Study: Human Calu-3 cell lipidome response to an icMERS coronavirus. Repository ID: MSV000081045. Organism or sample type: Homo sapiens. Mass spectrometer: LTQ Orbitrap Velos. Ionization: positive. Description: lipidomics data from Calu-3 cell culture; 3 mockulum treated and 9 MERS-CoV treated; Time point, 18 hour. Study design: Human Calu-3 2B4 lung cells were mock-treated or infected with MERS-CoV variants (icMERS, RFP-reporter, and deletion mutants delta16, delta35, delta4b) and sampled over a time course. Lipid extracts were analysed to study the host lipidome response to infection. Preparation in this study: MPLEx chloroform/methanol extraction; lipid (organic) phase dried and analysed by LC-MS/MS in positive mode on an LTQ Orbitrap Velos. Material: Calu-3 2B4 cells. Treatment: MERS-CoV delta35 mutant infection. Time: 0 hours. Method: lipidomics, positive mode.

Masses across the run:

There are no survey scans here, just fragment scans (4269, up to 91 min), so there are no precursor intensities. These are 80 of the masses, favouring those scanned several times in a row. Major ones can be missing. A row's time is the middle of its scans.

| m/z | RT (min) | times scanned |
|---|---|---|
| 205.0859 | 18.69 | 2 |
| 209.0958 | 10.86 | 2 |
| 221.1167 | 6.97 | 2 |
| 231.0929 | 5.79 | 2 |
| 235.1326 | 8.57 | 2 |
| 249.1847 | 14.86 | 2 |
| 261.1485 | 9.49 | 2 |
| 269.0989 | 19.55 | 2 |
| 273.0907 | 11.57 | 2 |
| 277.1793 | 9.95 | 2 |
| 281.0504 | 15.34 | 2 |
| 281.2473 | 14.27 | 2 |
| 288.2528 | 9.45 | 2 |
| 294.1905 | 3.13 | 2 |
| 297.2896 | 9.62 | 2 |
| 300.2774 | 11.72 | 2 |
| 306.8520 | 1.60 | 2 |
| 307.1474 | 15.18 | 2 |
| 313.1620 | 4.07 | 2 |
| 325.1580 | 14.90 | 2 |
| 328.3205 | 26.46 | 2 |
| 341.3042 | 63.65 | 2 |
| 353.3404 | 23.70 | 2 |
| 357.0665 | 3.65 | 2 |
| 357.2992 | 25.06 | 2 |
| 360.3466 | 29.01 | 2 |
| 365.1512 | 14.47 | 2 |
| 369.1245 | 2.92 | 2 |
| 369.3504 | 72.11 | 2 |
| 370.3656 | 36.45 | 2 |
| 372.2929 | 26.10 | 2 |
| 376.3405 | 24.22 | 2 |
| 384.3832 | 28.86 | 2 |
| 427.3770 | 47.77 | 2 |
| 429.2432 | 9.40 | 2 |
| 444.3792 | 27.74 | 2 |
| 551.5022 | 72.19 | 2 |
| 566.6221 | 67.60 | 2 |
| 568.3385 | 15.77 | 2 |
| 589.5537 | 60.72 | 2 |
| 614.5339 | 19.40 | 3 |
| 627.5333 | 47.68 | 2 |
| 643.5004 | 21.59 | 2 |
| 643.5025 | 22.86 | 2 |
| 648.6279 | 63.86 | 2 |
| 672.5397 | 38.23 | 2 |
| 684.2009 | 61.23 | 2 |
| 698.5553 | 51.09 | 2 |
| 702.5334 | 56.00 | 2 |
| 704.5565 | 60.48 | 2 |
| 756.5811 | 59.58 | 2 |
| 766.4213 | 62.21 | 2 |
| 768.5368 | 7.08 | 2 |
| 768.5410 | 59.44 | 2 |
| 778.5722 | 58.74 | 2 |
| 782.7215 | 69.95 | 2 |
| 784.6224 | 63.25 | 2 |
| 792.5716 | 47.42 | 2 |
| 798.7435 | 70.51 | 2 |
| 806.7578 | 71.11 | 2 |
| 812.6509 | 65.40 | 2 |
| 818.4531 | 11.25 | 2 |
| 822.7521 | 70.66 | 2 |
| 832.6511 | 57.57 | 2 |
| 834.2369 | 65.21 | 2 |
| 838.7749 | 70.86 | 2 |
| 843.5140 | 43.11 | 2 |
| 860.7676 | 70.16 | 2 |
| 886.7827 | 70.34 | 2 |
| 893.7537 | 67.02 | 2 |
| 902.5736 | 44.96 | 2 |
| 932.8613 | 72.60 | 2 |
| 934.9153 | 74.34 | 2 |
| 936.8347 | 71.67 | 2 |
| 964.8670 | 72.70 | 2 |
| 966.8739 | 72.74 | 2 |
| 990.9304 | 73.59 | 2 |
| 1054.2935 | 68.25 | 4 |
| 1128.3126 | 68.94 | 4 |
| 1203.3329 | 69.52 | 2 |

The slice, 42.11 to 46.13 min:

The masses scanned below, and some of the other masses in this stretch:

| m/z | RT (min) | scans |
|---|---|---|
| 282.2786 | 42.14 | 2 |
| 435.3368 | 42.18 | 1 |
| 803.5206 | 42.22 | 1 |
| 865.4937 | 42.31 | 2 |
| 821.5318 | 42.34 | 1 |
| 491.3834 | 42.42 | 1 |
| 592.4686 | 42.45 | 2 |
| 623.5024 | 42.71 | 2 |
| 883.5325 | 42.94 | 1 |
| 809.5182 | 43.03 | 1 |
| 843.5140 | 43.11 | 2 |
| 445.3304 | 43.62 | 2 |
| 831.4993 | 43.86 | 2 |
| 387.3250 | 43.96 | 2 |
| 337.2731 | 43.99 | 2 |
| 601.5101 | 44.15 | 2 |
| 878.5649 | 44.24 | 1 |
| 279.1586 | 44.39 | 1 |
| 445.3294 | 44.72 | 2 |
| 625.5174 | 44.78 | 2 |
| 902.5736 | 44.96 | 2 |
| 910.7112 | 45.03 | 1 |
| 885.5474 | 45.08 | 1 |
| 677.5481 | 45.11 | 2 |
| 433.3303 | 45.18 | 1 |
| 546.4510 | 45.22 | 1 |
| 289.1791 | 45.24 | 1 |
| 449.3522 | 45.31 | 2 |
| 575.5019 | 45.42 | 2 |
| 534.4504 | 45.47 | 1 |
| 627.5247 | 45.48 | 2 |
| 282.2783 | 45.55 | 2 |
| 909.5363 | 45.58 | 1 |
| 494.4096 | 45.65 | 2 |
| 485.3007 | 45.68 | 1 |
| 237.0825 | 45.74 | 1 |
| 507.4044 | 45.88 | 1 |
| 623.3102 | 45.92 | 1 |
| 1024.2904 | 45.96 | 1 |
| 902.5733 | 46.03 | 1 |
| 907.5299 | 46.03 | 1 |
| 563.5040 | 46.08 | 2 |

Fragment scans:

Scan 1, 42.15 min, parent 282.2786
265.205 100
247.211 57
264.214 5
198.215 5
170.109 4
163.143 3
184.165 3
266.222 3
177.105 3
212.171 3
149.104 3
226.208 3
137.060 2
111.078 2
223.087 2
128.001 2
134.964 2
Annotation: Ion formula probably C18H36NO+. Much of the strong signal is not assigned to this ion.

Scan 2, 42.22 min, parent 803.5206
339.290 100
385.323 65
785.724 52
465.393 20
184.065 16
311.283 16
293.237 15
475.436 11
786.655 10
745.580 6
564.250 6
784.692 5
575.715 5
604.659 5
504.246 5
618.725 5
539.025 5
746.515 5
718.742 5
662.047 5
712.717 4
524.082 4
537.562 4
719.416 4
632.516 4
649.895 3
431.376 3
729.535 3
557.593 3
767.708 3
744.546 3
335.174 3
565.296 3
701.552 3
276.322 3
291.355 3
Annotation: Ion formula probably C46H76O9P+.
Fragment ions: 339.290 C21H39O3+; 465.393 C29H53O4+; 475.436 C28H59O5+

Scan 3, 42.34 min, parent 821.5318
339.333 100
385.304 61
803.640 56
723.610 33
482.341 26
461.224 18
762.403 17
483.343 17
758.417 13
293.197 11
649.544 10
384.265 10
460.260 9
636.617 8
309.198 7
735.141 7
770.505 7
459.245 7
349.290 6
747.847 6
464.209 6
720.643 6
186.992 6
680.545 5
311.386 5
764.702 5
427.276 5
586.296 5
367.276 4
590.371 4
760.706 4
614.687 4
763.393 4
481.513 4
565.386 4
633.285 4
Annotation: Ion formula probably C46H78O10P+. A better scan would help confirm this. Much of the strong signal is not assigned to this ion.

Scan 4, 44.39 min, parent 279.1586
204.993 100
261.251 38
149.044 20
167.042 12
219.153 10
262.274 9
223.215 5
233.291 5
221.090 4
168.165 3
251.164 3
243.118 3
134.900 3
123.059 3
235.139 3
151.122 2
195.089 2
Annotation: Composition C16H23O4+; not identified further. A better scan would help confirm this. Much of the strong signal is not assigned to this ion.

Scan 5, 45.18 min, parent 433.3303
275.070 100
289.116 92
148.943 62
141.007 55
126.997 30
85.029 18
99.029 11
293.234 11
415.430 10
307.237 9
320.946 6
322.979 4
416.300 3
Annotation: Ion formula probably C27H45O4+. A better scan would help confirm this. Much of the strong signal is not assigned to this ion.

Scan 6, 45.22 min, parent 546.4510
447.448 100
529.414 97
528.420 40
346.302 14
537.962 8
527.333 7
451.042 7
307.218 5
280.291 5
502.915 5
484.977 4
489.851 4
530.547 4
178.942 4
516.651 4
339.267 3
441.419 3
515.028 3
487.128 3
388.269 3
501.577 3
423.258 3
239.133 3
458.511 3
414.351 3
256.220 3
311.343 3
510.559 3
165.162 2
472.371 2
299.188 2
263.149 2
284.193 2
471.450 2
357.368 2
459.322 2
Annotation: Ion formula probably C34H60NO4+. A better scan would help confirm this.

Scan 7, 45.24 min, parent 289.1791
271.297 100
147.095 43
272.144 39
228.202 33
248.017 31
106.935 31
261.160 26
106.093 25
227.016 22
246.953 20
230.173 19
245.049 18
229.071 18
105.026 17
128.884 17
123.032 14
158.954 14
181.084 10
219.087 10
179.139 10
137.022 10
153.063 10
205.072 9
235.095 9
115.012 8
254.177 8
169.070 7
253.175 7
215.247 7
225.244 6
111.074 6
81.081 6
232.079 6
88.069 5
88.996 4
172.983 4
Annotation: Ion formula probably C18H25O3+. A better scan would help confirm this. Much of the strong signal is not assigned to this ion.

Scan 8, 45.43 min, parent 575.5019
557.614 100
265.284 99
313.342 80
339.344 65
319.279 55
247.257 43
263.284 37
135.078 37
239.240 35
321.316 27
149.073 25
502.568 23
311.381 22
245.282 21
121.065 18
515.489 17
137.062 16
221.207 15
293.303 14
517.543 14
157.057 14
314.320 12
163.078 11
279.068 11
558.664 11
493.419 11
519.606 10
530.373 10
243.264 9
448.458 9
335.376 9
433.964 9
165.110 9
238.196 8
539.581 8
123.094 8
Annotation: Composition C37H67O4+; not identified further. A better scan would help confirm this.

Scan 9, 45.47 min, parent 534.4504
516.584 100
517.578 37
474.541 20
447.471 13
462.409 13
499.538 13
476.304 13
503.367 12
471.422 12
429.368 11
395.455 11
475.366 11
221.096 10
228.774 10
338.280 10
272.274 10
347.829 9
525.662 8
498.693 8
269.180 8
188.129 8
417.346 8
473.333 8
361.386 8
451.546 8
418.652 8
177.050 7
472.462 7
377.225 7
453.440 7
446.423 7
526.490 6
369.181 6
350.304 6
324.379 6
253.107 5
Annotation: Ion formula probably C33H60NO4+.

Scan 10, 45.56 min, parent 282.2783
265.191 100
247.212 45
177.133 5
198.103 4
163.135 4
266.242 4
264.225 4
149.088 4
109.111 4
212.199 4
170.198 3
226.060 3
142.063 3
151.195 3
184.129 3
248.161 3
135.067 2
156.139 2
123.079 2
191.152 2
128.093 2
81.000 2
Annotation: Ion formula probably C18H36NO+. Much of the strong signal is not assigned to this ion.

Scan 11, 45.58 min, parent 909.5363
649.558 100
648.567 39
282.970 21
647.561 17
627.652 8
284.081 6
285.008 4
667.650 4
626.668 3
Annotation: Probably PI 38:5, C47H81O13P, as [M+Na]+. The selected precursor is its M+2 isotope peak.

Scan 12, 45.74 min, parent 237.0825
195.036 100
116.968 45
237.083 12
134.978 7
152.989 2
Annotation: Reads as inorganic or metal-containing ion.

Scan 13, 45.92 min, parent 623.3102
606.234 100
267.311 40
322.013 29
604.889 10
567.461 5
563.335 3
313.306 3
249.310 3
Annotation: Ion formula probably C38H43N2O6+. Much of the strong signal is not assigned to this ion.

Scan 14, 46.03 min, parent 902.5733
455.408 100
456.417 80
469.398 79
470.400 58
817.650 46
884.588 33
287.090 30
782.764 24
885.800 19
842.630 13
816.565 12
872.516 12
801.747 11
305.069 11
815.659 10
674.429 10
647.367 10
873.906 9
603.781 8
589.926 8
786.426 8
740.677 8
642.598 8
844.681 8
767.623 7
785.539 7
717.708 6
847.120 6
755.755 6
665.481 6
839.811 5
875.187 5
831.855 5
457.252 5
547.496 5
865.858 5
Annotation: Ion formula probably C47H85NO13P+. A better scan would help confirm this.
Fragment ions: 287.090 C16H15O5+; 305.069 C18H11NO4+•; 455.408 C28H55O4+; 457.252 C34H33O+; 470.400 C31H52NO2+; 642.598 C46H76N+

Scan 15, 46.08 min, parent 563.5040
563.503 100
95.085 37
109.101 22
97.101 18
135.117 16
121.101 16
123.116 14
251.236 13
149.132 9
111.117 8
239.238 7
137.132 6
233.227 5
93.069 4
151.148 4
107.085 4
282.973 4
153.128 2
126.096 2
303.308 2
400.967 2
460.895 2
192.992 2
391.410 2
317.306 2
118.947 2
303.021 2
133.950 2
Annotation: Ion formula probably C36H67O4+.
Fragment ions: 93.069 C7H9+; 95.085 C7H11+; 97.101 C7H13+; 107.085 C8H11+; 109.101 C8H13+; 111.117 C8H15+; 121.101 C9H13+; 123.116 C9H15+; 135.117 C10H15+; 137.132 C10H17+; 149.132 C11H17+; 151.148 C11H19+; 153.128 C10H17O+; 251.236 C17H31O+; 563.503 C36H67O4+ precursor

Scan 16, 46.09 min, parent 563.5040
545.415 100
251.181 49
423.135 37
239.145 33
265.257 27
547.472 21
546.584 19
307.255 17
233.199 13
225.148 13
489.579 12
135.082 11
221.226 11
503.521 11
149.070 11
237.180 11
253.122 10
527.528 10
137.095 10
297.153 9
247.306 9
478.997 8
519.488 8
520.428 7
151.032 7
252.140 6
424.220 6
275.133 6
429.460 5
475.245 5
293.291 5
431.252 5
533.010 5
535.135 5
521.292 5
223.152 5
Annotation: Composition C36H67O4+; not identified further. A better scan would help confirm this.

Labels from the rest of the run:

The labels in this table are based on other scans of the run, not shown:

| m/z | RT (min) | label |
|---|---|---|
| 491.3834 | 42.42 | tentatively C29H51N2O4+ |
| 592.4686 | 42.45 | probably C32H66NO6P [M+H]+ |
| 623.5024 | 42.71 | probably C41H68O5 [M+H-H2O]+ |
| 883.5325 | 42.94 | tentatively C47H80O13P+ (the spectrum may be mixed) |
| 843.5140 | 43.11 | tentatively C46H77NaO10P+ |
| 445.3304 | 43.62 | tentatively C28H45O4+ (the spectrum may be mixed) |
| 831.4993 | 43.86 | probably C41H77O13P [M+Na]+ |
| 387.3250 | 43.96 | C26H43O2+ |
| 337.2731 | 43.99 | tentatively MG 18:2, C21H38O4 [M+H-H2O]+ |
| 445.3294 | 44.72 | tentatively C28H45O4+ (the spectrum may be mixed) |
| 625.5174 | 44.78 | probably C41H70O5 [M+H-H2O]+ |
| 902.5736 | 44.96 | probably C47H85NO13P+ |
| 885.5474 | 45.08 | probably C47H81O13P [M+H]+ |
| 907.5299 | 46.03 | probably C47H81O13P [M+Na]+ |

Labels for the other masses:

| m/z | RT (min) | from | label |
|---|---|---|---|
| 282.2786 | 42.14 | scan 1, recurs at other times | tentatively C18H36NO+ (the spectrum may be mixed) (perhaps background, or a peak's tail) |
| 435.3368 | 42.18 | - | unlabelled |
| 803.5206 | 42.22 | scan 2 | tentatively C46H76O9P+ |
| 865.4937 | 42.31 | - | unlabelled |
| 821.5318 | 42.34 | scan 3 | tentatively C46H78O10P+ (the spectrum may be mixed) |
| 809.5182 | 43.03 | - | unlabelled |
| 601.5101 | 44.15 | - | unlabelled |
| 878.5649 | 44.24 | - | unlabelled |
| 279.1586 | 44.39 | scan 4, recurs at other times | probably C16H23O4+ (the spectrum may be mixed) (perhaps background, or a peak's tail) |
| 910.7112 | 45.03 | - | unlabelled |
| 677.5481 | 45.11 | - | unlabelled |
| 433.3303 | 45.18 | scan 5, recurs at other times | tentatively C27H45O4+ (the spectrum may be mixed) (perhaps background, or a peak's tail) |
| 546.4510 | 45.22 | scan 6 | tentatively C34H60NO4+ |
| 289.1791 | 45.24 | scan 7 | tentatively C18H25O3+ (the spectrum may be mixed) |
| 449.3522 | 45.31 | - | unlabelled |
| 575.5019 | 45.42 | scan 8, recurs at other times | probably C37H67O4+ (perhaps background, or a peak's tail) |
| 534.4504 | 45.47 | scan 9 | tentatively C33H60NO4+ |
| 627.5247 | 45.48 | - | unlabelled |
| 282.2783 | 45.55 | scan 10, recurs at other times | tentatively C18H36NO+ (the spectrum may be mixed) (perhaps background, or a peak's tail) |
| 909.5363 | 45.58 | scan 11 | perhaps an isotope peak of C47H81NaO13P+ |
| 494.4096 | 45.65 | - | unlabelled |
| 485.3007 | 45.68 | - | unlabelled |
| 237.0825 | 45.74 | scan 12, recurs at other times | probably an inorganic or metal-containing ion (perhaps background, or a peak's tail) |
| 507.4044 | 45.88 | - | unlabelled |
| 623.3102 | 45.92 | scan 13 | tentatively C38H43N2O6+ (the spectrum may be mixed) |
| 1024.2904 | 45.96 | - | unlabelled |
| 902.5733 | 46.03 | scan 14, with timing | probably [M+NH4]+ of the molecule that gives 907.5299 (C47H81O13P) |
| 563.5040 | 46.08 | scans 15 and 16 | tentatively C36H67O4+ |

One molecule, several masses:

- At 46.03 min, 2 masses probably come from one molecule, C47H81O13P: 907.5299 [M+Na]+ and 902.5733 [M+NH4]+.